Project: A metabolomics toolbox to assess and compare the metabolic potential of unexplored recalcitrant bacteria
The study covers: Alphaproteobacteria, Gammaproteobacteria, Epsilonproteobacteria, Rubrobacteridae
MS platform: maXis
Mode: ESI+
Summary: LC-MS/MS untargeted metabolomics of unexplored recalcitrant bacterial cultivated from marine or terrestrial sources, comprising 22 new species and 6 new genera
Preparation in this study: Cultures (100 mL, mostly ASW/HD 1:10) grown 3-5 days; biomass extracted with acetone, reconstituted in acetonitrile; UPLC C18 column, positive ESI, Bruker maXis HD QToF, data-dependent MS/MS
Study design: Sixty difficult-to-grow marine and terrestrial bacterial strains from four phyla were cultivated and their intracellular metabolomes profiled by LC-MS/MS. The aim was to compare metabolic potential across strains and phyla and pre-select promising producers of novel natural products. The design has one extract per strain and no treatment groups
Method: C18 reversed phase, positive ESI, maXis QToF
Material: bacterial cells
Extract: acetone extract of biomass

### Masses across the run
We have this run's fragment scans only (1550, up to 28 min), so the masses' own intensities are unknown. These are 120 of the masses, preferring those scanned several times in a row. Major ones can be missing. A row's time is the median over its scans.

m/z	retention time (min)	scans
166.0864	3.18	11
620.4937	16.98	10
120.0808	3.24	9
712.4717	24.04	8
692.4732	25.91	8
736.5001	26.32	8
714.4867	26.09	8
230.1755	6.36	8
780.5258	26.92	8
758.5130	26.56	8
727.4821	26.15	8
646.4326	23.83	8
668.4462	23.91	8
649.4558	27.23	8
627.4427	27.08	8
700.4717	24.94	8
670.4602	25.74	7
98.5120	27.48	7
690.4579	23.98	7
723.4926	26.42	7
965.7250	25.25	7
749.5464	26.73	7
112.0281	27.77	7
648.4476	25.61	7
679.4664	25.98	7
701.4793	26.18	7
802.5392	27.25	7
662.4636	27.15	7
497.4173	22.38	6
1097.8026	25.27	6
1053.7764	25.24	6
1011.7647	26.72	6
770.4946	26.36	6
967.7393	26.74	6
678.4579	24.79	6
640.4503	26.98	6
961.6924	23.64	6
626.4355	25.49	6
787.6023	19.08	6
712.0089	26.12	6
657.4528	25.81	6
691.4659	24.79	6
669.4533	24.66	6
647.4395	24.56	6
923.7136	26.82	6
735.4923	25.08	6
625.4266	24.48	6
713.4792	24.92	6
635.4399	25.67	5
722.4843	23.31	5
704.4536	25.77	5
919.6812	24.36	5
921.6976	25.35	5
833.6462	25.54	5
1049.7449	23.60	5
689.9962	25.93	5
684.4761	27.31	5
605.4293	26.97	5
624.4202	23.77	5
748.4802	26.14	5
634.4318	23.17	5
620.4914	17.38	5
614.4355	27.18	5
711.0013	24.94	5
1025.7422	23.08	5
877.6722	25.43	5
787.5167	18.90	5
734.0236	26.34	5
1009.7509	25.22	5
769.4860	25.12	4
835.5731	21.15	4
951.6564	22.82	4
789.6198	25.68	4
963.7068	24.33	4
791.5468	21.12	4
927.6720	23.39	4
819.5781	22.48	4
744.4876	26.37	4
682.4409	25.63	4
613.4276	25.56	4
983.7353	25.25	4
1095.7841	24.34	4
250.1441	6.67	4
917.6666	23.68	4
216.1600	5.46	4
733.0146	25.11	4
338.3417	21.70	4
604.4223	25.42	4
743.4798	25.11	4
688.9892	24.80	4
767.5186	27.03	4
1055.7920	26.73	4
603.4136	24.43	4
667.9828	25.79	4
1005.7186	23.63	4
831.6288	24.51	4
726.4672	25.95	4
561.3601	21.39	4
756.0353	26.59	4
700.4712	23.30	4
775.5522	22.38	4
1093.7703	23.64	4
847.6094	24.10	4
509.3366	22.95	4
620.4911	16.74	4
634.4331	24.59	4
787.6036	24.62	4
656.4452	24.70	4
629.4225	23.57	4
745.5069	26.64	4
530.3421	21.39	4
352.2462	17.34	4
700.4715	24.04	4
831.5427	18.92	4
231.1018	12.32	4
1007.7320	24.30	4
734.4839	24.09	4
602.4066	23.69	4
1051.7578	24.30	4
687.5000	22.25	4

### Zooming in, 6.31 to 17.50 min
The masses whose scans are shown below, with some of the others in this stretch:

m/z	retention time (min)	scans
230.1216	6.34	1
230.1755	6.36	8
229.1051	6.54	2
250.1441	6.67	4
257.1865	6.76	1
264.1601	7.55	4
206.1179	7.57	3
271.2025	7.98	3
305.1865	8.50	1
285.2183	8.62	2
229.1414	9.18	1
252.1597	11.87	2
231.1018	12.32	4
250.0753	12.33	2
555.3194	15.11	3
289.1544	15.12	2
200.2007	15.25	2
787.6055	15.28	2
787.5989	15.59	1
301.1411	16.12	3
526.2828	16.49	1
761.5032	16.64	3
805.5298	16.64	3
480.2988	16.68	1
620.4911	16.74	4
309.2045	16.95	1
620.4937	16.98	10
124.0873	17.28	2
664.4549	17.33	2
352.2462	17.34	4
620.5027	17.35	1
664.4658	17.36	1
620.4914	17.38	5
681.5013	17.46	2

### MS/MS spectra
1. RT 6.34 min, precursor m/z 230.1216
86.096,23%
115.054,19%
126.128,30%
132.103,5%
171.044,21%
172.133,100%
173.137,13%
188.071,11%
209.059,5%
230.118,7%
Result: Formula candidates: C11H20NO2S+, score 0.68. Top candidate: [M+H]+ of C11H19NO2S. Assuming C11H20NO2S+: fragment formulas: 172.133 C9H18NO2+, 132.103 C6H14NO2+, 126.128 C8H16N+, 115.054 C9H7+, 86.096 C5H12N+.

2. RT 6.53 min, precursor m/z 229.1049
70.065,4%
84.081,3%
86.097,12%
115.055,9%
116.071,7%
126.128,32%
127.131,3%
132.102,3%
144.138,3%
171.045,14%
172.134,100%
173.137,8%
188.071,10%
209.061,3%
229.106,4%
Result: Small ions: 115.055 C9H7+, 86.097 C5H12N+.

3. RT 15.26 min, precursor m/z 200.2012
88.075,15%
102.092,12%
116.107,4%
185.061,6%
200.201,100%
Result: [M+H]+ of C12H25NO; a weak lead is Dodecanamide, CCCCCCCCCCCC(N)=O or something close to it.
Peak formulas, by exact mass:
m/z 88.075 C4H10NO+ loss of C8H16
m/z 102.092 C5H12NO+ loss of C7H14
m/z 116.107 C6H14NO+ loss of C6H12
m/z 200.201 C12H26NO+ precursor

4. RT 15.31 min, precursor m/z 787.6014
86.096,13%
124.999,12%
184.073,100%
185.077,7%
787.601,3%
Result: Tentative composition C44H85NO8P+. Class: Glycerophospholipids. The selected precursor is its M+1 isotope peak.

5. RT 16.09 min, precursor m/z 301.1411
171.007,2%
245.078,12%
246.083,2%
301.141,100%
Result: [M+Na]+ of C16H22O4; probably Dibutyl phthalate, CCCCOC(=O)c1ccccc1C(=O)OCCCC or a near isomer. Class: Benzene and substituted derivatives.
Peak formulas, by exact mass:
m/z 245.078 C12H14NaO4+ loss of C4H8
m/z 301.141 C16H22NaO4+ precursor

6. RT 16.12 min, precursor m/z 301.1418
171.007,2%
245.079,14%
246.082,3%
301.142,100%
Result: [M+Na]+ of C16H22O4; probably Dibutyl phthalate, CCCCOC(=O)c1ccccc1C(=O)OCCCC or a near isomer. Class: Benzene and substituted derivatives.
Peak formulas, by exact mass:
m/z 245.079 C12H14NaO4+ loss of C4H8
m/z 301.142 C16H22NaO4+ precursor

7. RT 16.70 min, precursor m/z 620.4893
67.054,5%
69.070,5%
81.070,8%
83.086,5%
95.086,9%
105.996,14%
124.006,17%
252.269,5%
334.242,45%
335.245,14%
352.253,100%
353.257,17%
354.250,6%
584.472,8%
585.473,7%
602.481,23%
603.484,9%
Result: Mass differences fit H2O to 602.481. Small ions: 95.086 C7H11+, 83.086 C6H11+, 69.070 C5H9+.

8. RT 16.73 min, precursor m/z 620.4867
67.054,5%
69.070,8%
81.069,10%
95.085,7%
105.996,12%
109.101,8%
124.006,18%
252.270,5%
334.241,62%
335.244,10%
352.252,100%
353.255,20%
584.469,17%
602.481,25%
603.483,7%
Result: Mass differences fit 2 H2O to 584.469. Small ions: 69.070 C5H9+.

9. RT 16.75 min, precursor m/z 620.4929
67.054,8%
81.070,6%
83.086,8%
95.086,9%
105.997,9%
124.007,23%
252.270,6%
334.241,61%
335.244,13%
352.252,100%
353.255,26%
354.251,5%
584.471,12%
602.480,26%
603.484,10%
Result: C34H70NO6S+; most likely C34H69NO6S as [M+H]+. No structure assigned. This scan alone may not settle the call.
Ranked candidates for C34H69NO6S [M+H]+:
Sulfobacin A, CC(C)CCCCCCCCCCCC(O)CC(=O)NC(CS(=O)(=O)O)C(O)CCCCCCCCCCCC(C)C 0.21
CCCCCCCCCCCCCCCC(O)C(=O)NC(CS(=O)(=O)O)C(O)CCCCCCCCCCCCCC 0.11
CC(C)CCCCCCCCCCCCC(O)C(=O)NC(CS(=O)(=O)O)C(O)CCCCCCCCCCCC(C)C (in silico) 0.03
other 0.65
Peak formulas, by exact mass:
m/z 67.054 C5H7+
m/z 81.070 C6H9+
m/z 83.086 C6H11+
m/z 95.086 C7H11+
m/z 105.997 C2H4NO2S+
m/z 124.007 C2H6NO3S+
m/z 252.270 C17H34N+
m/z 352.252 C17H38NO4S+
m/z 584.471 C34H66NO4S+ loss of 2 H2O
m/z 602.480 C34H68NO5S+ loss of H2O

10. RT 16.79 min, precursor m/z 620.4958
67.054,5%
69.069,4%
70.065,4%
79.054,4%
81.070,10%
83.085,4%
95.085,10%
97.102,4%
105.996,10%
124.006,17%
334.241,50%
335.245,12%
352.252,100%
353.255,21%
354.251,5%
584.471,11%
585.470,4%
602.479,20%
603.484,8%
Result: Tentative composition C34H70NO6S+. This scan alone may not settle the call.
Ranked candidates for C34H69NO6S [M+H]+:
Sulfobacin A, CC(C)CCCCCCCCCCCC(O)CC(=O)NC(CS(=O)(=O)O)C(O)CCCCCCCCCCCC(C)C 0.16
CCCCCCCCCCCCCCCC(O)C(=O)NC(CS(=O)(=O)O)C(O)CCCCCCCCCCCCCC 0.08
other 0.76
Peak formulas, by exact mass:
m/z 67.054 C5H7+
m/z 69.069 C5H9+
m/z 79.054 C6H7+
m/z 81.070 C6H9+
m/z 83.085 C6H11+
m/z 95.085 C7H11+
m/z 105.996 C2H4NO2S+
m/z 124.006 C2H6NO3S+
m/z 352.252 C17H38NO4S+
m/z 584.471 C34H66NO4S+ loss of 2 H2O
m/z 602.479 C34H68NO5S+ loss of H2O

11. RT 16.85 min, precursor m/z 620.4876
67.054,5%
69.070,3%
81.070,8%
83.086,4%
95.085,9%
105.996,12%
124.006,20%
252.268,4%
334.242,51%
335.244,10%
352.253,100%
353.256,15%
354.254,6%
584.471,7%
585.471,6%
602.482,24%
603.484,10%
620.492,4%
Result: C34H70NO6S+; most likely C34H69NO6S as [M+H]+. No structure assigned. This scan alone may not settle the call.
Ranked candidates for C34H69NO6S [M+H]+:
Sulfobacin A, CC(C)CCCCCCCCCCCC(O)CC(=O)NC(CS(=O)(=O)O)C(O)CCCCCCCCCCCC(C)C 0.19
CCCCCCCCCCCCCCCC(O)C(=O)NC(CS(=O)(=O)O)C(O)CCCCCCCCCCCCCC 0.10
other 0.71
Peak formulas, by exact mass:
m/z 67.054 C5H7+
m/z 81.070 C6H9+
m/z 95.085 C7H11+
m/z 105.996 C2H4NO2S+
m/z 124.006 C2H6NO3S+
m/z 352.253 C17H38NO4S+
m/z 584.471 C34H66NO4S+ loss of 2 H2O
m/z 602.482 C34H68NO5S+ loss of H2O
m/z 620.492 C34H70NO6S+ precursor

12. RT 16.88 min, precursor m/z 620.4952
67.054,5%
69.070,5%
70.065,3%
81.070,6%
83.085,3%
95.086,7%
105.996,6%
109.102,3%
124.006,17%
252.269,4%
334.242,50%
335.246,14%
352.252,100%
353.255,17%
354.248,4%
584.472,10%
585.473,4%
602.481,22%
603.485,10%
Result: C34H70NO6S+; most likely C34H69NO6S as [M+H]+. No structure assigned. This scan alone may not settle the call.
Ranked candidates for C34H69NO6S [M+H]+:
Sulfobacin A, CC(C)CCCCCCCCCCCC(O)CC(=O)NC(CS(=O)(=O)O)C(O)CCCCCCCCCCCC(C)C 0.21
CCCCCCCCCCCCCCCC(O)C(=O)NC(CS(=O)(=O)O)C(O)CCCCCCCCCCCCCC 0.11
CC(C)CCCCCCCCCCCCC(O)C(=O)NC(CS(=O)(=O)O)C(O)CCCCCCCCCCCC(C)C (in silico) 0.03
other 0.65
Peak formulas, by exact mass:
m/z 67.054 C5H7+
m/z 69.070 C5H9+
m/z 81.070 C6H9+
m/z 95.086 C7H11+
m/z 105.996 C2H4NO2S+
m/z 124.006 C2H6NO3S+
m/z 334.242 C17H36NO3S+
m/z 352.252 C17H38NO4S+
m/z 584.472 C34H66NO4S+ loss of 2 H2O
m/z 602.481 C34H68NO5S+ loss of H2O

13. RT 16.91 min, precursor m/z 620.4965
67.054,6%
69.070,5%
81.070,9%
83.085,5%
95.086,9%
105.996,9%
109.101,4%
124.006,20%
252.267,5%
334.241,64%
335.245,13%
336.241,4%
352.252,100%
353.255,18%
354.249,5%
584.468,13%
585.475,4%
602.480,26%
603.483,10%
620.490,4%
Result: C34H70NO6S+; most likely C34H69NO6S as [M+H]+. No structure assigned. This scan alone may not settle the call.
Ranked candidates for C34H69NO6S [M+H]+:
Sulfobacin A, CC(C)CCCCCCCCCCCC(O)CC(=O)NC(CS(=O)(=O)O)C(O)CCCCCCCCCCCC(C)C 0.21
CCCCCCCCCCCCCCCC(O)C(=O)NC(CS(=O)(=O)O)C(O)CCCCCCCCCCCCCC 0.11
CC(C)CCCCCCCCCCCCC(O)C(=O)NC(CS(=O)(=O)O)C(O)CCCCCCCCCCCC(C)C (in silico) 0.03
other 0.65
Peak formulas, by exact mass:
m/z 67.054 C5H7+
m/z 69.070 C5H9+
m/z 81.070 C6H9+
m/z 83.085 C6H11+
m/z 95.086 C7H11+
m/z 105.996 C2H4NO2S+
m/z 109.101 C8H13+
m/z 124.006 C2H6NO3S+
m/z 252.267 C17H34N+
m/z 336.241 C16H34NO6+
m/z 352.252 C17H38NO4S+
m/z 584.468 C34H66NO4S+ loss of 2 H2O
m/z 602.480 C34H68NO5S+ loss of H2O
m/z 620.490 C34H70NO6S+ precursor

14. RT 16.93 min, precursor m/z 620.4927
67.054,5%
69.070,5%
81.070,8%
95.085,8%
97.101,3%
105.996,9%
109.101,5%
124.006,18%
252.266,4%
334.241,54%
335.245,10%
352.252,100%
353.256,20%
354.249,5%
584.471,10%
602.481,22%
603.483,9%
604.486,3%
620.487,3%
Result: C34H70NO6S+; most likely C34H69NO6S as [M+H]+. No structure assigned. Class: Fatty Acyls. This scan alone may not settle the call.
Ranked candidates for C34H69NO6S [M+H]+:
Sulfobacin A, CC(C)CCCCCCCCCCCC(O)CC(=O)NC(CS(=O)(=O)O)C(O)CCCCCCCCCCCC(C)C 0.24
CCCCCCCCCCCCCCCC(O)C(=O)NC(CS(=O)(=O)O)C(O)CCCCCCCCCCCCCC 0.12
CC(C)CCCCCCCCCCCCC(O)C(=O)NC(CS(=O)(=O)O)C(O)CCCCCCCCCCCC(C)C (in silico) 0.03
other 0.61
Peak formulas, by exact mass:
m/z 67.054 C5H7+
m/z 69.070 C5H9+
m/z 81.070 C6H9+
m/z 95.085 C7H11+
m/z 105.996 C2H4NO2S+
m/z 109.101 C8H13+
m/z 124.006 C2H6NO3S+
m/z 352.252 C17H38NO4S+
m/z 584.471 C34H66NO4S+ loss of 2 H2O
m/z 602.481 C34H68NO5S+ loss of H2O
m/z 620.487 C34H70NO6S+ precursor

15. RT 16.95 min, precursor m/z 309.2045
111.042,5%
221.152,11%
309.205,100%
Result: C16H30NaO4+; most likely C16H30O4 as [M+Na]+. No structure assigned.
Ranked candidates for C16H30O4 [M+Na]+:
2,2,4-Trimethyl-1,3-pentadienol diisobutyrate, CC(C)C(=O)OCC(C)(C)C(OC(=O)C(C)C)C(C)C 0.14
2,4,4-trimethylpentane-1,3-diyl bis(2-methylpropanoate), CC(C)C(=O)OCC(C)C(OC(=O)C(C)C)C(C)(C)C 0.07
[(2R)-5-butanoyloxy-2,4,4-trimethylpentyl] butanoate, CCCC(=O)OCC(C)CC(C)(C)COC(=O)CCC 0.03
other 0.76
Peak formulas, by exact mass:
m/z 111.042 C4H8NaO2+ loss of C12H22O2
m/z 309.205 C16H30NaO4+ precursor

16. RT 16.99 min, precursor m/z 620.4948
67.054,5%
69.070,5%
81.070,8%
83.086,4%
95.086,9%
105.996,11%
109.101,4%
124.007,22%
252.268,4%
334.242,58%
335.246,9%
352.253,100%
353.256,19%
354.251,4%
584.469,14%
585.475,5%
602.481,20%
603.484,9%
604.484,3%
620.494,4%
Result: Tentative composition C34H70NO6S+. This scan alone may not settle the call.
Ranked candidates for C34H69NO6S [M+H]+:
Sulfobacin A, CC(C)CCCCCCCCCCCC(O)CC(=O)NC(CS(=O)(=O)O)C(O)CCCCCCCCCCCC(C)C 0.19
CCCCCCCCCCCCCCCC(O)C(=O)NC(CS(=O)(=O)O)C(O)CCCCCCCCCCCCCC 0.10
other 0.71
Peak formulas, by exact mass:
m/z 67.054 C5H7+
m/z 69.070 C5H9+
m/z 81.070 C6H9+
m/z 95.086 C7H11+
m/z 105.996 C2H4NO2S+
m/z 124.007 C2H6NO3S+
m/z 252.268 C17H34N+
m/z 352.253 C17H38NO4S+
m/z 584.469 C34H66NO4S+ loss of 2 H2O
m/z 602.481 C34H68NO5S+ loss of H2O
m/z 620.494 C34H70NO6S+ precursor

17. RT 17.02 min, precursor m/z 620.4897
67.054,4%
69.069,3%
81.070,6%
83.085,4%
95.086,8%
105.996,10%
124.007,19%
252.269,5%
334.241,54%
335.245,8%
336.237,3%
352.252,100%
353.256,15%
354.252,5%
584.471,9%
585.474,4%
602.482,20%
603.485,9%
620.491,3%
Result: Tentative composition C34H70NO6S+. This scan alone may not settle the call.
Ranked candidates for C34H69NO6S [M+H]+:
Sulfobacin A, CC(C)CCCCCCCCCCCC(O)CC(=O)NC(CS(=O)(=O)O)C(O)CCCCCCCCCCCC(C)C 0.19
CCCCCCCCCCCCCCCC(O)C(=O)NC(CS(=O)(=O)O)C(O)CCCCCCCCCCCCCC 0.10
other 0.71
Peak formulas, by exact mass:
m/z 81.070 C6H9+
m/z 95.086 C7H11+
m/z 105.996 C2H4NO2S+
m/z 124.007 C2H6NO3S+
m/z 252.269 C17H34N+
m/z 352.252 C17H38NO4S+
m/z 584.471 C34H66NO4S+ loss of 2 H2O
m/z 602.482 C34H68NO5S+ loss of H2O
m/z 620.491 C34H70NO6S+ precursor

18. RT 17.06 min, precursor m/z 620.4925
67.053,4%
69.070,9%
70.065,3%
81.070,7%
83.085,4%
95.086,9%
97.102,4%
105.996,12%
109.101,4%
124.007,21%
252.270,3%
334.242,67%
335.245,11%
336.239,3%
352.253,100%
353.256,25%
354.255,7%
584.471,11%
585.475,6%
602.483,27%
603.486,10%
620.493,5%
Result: C34H70NO6S+; most likely C34H69NO6S as [M+H]+. No structure assigned. Class: Fatty Acyls. This scan alone may not settle the call.
Ranked candidates for C34H69NO6S [M+H]+:
Sulfobacin A, CC(C)CCCCCCCCCCCC(O)CC(=O)NC(CS(=O)(=O)O)C(O)CCCCCCCCCCCC(C)C 0.24
CCCCCCCCCCCCCCCC(O)C(=O)NC(CS(=O)(=O)O)C(O)CCCCCCCCCCCCCC 0.12
CC(C)CCCCCCCCCCCCC(O)C(=O)NC(CS(=O)(=O)O)C(O)CCCCCCCCCCCC(C)C (in silico) 0.03
other 0.61
Peak formulas, by exact mass:
m/z 69.070 C5H9+
m/z 81.070 C6H9+
m/z 83.085 C6H11+
m/z 95.086 C7H11+
m/z 97.102 C7H13+
m/z 105.996 C2H4NO2S+
m/z 109.101 C8H13+
m/z 124.007 C2H6NO3S+
m/z 334.242 C17H36NO3S+
m/z 352.253 C17H38NO4S+
m/z 584.471 C34H66NO4S+ loss of 2 H2O
m/z 602.483 C34H68NO5S+ loss of H2O
m/z 620.493 C34H70NO6S+ precursor

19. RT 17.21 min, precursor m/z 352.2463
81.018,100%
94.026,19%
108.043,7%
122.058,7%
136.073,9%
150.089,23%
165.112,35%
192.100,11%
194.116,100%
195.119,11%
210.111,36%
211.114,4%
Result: C18H35NNaO4+; most likely C18H35NO4 as [M+Na]+. No structure assigned.
Ranked candidates for C18H35NO4 [M+Na]+:
CCCCCCCCC1OOC(CCCCCCCC(N)=O)O1 (in silico) 0.19
other 0.81
Peak formulas, by exact mass:
m/z 94.026 C3H5NNaO+
m/z 122.058 C5H9NNaO+
m/z 136.073 C6H11NNaO+
m/z 150.089 C7H13NNaO+
m/z 165.112 C7H17O4+ loss of C11H18NNa
m/z 194.116 C9H17NNaO2+ loss of C9H18O2
m/z 210.111 C9H17NNaO3+ loss of C9H18O

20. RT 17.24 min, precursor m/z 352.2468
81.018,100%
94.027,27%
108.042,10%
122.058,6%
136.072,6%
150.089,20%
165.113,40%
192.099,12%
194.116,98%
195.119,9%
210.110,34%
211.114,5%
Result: C18H35NNaO4+; most likely C18H35NO4 as [M+Na]+. No structure assigned.
Ranked candidates for C18H35NO4 [M+Na]+:
CCCCCCCCC1OOC(CCCCCCCC(N)=O)O1 (in silico) 0.19
other 0.81
Peak formulas, by exact mass:
m/z 94.027 C3H5NNaO+
m/z 108.042 C4H7NNaO+
m/z 122.058 C5H9NNaO+
m/z 136.072 C6H11NNaO+
m/z 150.089 C7H13NNaO+
m/z 165.113 C7H17O4+ loss of C11H18NNa
m/z 192.099 C9H15NNaO2+ loss of C9H20O2
m/z 194.116 C9H17NNaO2+ loss of C9H18O2
m/z 210.110 C9H17NNaO3+ loss of C9H18O

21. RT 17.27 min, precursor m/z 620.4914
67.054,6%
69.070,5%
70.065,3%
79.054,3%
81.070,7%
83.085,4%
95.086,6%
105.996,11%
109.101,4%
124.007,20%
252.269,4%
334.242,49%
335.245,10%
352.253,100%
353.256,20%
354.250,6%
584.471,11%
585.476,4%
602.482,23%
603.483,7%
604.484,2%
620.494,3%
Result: C34H70NO6S+; most likely C34H69NO6S as [M+H]+. No structure assigned. This scan alone may not settle the call.
Ranked candidates for C34H69NO6S [M+H]+:
Sulfobacin A, CC(C)CCCCCCCCCCCC(O)CC(=O)NC(CS(=O)(=O)O)C(O)CCCCCCCCCCCC(C)C 0.21
CCCCCCCCCCCCCCCC(O)C(=O)NC(CS(=O)(=O)O)C(O)CCCCCCCCCCCCCC 0.11
CC(C)CCCCCCCCCCCCC(O)C(=O)NC(CS(=O)(=O)O)C(O)CCCCCCCCCCCC(C)C (in silico) 0.03
other 0.65
Peak formulas, by exact mass:
m/z 67.054 C5H7+
m/z 69.070 C5H9+
m/z 81.070 C6H9+
m/z 83.085 C6H11+
m/z 95.086 C7H11+
m/z 105.996 C2H4NO2S+
m/z 124.007 C2H6NO3S+
m/z 334.242 C17H36NO3S+
m/z 352.253 C17H38NO4S+
m/z 584.471 C34H66NO4S+ loss of 2 H2O
m/z 602.482 C34H68NO5S+ loss of H2O
m/z 620.494 C34H70NO6S+ precursor

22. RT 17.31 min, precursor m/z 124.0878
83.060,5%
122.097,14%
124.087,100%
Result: Tentative composition C6H10N3+.

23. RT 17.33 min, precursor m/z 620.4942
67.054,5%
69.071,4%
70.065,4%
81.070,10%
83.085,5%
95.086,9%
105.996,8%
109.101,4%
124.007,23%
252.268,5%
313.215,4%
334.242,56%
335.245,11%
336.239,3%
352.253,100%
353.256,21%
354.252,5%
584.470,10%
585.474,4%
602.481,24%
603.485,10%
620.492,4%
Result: C34H70NO6S+; most likely C34H69NO6S as [M+H]+. No structure assigned. Class: Fatty Acyls. This scan alone may not settle the call.
Ranked candidates for C34H69NO6S [M+H]+:
Sulfobacin A, CC(C)CCCCCCCCCCCC(O)CC(=O)NC(CS(=O)(=O)O)C(O)CCCCCCCCCCCC(C)C 0.24
CCCCCCCCCCCCCCCC(O)C(=O)NC(CS(=O)(=O)O)C(O)CCCCCCCCCCCCCC 0.12
CC(C)CCCCCCCCCCCCC(O)C(=O)NC(CS(=O)(=O)O)C(O)CCCCCCCCCCCC(C)C (in silico) 0.03
other 0.61
Peak formulas, by exact mass:
m/z 67.054 C5H7+
m/z 69.071 C5H9+
m/z 81.070 C6H9+
m/z 83.085 C6H11+
m/z 95.086 C7H11+
m/z 105.996 C2H4NO2S+
m/z 124.007 C2H6NO3S+
m/z 252.268 C17H34N+
m/z 313.215 C21H29O2+
m/z 352.253 C17H38NO4S+
m/z 584.470 C34H66NO4S+ loss of 2 H2O
m/z 602.481 C34H68NO5S+ loss of H2O
m/z 620.492 C34H70NO6S+ precursor

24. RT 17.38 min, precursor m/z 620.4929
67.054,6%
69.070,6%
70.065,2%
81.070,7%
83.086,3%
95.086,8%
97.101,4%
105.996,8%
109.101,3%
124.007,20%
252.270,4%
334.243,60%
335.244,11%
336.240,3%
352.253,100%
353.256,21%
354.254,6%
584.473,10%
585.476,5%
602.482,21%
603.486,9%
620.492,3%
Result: C34H70NO6S+; most likely C34H69NO6S as [M+H]+. No structure assigned. Class: Fatty Acyls. This scan alone may not settle the call.
Ranked candidates for C34H69NO6S [M+H]+:
Sulfobacin A, CC(C)CCCCCCCCCCCC(O)CC(=O)NC(CS(=O)(=O)O)C(O)CCCCCCCCCCCC(C)C 0.24
CCCCCCCCCCCCCCCC(O)C(=O)NC(CS(=O)(=O)O)C(O)CCCCCCCCCCCCCC 0.12
CC(C)CCCCCCCCCCCCC(O)C(=O)NC(CS(=O)(=O)O)C(O)CCCCCCCCCCCC(C)C (in silico) 0.03
other 0.61
Peak formulas, by exact mass:
m/z 67.054 C5H7+
m/z 69.070 C5H9+
m/z 81.070 C6H9+
m/z 95.086 C7H11+
m/z 105.996 C2H4NO2S+
m/z 124.007 C2H6NO3S+
m/z 252.270 C17H34N+
m/z 334.243 C17H36NO3S+
m/z 352.253 C17H38NO4S+
m/z 584.473 C34H66NO4S+ loss of 2 H2O
m/z 602.482 C34H68NO5S+ loss of H2O
m/z 620.492 C34H70NO6S+ precursor

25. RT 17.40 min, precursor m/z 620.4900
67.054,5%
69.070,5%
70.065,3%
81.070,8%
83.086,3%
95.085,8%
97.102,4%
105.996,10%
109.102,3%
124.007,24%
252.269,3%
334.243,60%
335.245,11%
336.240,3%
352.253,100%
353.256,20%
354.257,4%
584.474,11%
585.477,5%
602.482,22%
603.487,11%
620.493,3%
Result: C34H70NO6S+; most likely C34H69NO6S as [M+H]+. No structure assigned. Class: Fatty Acyls. This scan alone may not settle the call.
Ranked candidates for C34H69NO6S [M+H]+:
Sulfobacin A, CC(C)CCCCCCCCCCCC(O)CC(=O)NC(CS(=O)(=O)O)C(O)CCCCCCCCCCCC(C)C 0.24
CCCCCCCCCCCCCCCC(O)C(=O)NC(CS(=O)(=O)O)C(O)CCCCCCCCCCCCCC 0.12
CC(C)CCCCCCCCCCCCC(O)C(=O)NC(CS(=O)(=O)O)C(O)CCCCCCCCCCCC(C)C (in silico) 0.03
other 0.61
Peak formulas, by exact mass:
m/z 67.054 C5H7+
m/z 69.070 C5H9+
m/z 81.070 C6H9+
m/z 95.085 C7H11+
m/z 105.996 C2H4NO2S+
m/z 124.007 C2H6NO3S+
m/z 334.243 C17H36NO3S+
m/z 352.253 C17H38NO4S+
m/z 584.474 C34H66NO4S+ loss of 2 H2O
m/z 602.482 C34H68NO5S+ loss of H2O
m/z 620.493 C34H70NO6S+ precursor

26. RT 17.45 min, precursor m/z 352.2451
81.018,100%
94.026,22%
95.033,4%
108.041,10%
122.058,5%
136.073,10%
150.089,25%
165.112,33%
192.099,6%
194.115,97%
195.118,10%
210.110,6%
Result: C18H35NNaO4+; most likely C18H35NO4 as [M+Na]+. No structure assigned.
Ranked candidates for C18H35NO4 [M+Na]+:
CCCCCCCCC1OOC(CCCCCCCC(N)=O)O1 (in silico) 0.19
other 0.81
Peak formulas, by exact mass:
m/z 94.026 C3H5NNaO+
m/z 95.033 C2H7O4+
m/z 108.041 C4H7NNaO+
m/z 122.058 C5H9NNaO+
m/z 136.073 C6H11NNaO+
m/z 150.089 C7H13NNaO+
m/z 165.112 C7H17O4+ loss of C11H18NNa
m/z 192.099 C9H15NNaO2+ loss of C9H20O2
m/z 194.115 C9H17NNaO2+ loss of C9H18O2
m/z 210.110 C9H17NNaO3+ loss of C9H18O

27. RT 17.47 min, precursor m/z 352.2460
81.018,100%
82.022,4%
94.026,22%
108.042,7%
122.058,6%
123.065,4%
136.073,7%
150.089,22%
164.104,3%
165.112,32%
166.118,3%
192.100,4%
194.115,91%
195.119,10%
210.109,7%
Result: C18H35NNaO4+; most likely C18H35NO4 as [M+Na]+. No structure assigned.
Ranked candidates for C18H35NO4 [M+Na]+:
CCCCCCCCC1OOC(CCCCCCCC(N)=O)O1 (in silico) 0.19
other 0.81
Peak formulas, by exact mass:
m/z 94.026 C3H5NNaO+
m/z 108.042 C4H7NNaO+
m/z 122.058 C5H9NNaO+
m/z 123.065 C4H11O4+
m/z 136.073 C6H11NNaO+
m/z 150.089 C7H13NNaO+
m/z 165.112 C7H17O4+ loss of C11H18NNa
m/z 194.115 C9H17NNaO2+ loss of C9H18O2
m/z 210.109 C9H17NNaO3+ loss of C9H18O

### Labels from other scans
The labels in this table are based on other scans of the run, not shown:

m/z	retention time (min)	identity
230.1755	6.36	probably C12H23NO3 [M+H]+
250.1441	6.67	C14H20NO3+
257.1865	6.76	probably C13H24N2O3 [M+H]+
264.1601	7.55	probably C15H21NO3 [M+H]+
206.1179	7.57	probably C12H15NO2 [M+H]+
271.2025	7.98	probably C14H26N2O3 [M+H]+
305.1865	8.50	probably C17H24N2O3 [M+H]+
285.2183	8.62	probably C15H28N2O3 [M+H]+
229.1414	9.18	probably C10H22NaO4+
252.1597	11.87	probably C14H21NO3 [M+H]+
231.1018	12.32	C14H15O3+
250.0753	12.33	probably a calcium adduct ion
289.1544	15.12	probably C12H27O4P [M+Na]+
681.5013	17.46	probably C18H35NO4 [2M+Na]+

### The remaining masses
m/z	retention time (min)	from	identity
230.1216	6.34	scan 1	unknown
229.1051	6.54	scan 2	unknown
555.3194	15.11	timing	probably [2M+Na]+ of the molecule that gives 289.1544 (C12H27O4P)
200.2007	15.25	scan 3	tentatively Dodecanamide or an isomer, C12H25NO [M+H]+, usually a lab contaminant
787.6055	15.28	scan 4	perhaps an isotope peak of C44H85NO8P+
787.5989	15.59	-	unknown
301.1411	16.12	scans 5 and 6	likely Dibutyl phthalate or an isomer, C16H22O4 [M+Na]+, usually a lab contaminant
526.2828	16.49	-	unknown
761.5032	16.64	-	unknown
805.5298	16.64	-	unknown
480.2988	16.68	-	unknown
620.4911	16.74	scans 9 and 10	probably C34H69NO6S [M+H]+
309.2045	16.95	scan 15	probably C16H30O4 [M+Na]+
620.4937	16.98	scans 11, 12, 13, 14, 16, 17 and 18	probably C34H69NO6S [M+H]+
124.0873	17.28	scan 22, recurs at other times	tentatively C6H10N3+ (perhaps background, or a peak's tail)
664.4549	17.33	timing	probably [M+2Na-H]+ of the molecule that gives 620.4914 (C34H69NO6S)
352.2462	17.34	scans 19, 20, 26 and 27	probably C18H35NO4 [M+Na]+
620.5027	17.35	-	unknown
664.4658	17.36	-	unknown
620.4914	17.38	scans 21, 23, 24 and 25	probably C34H69NO6S [M+H]+

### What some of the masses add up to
- At 15.12 min, 2 masses probably come from one molecule, C12H27O4P: 289.1544 [M+Na]+ and 555.3194 [2M+Na]+.
- At 17.38 min, 2 masses probably come from one molecule, C34H69NO6S: 620.4914 [M+H]+ and 664.4549 [M+2Na-H]+.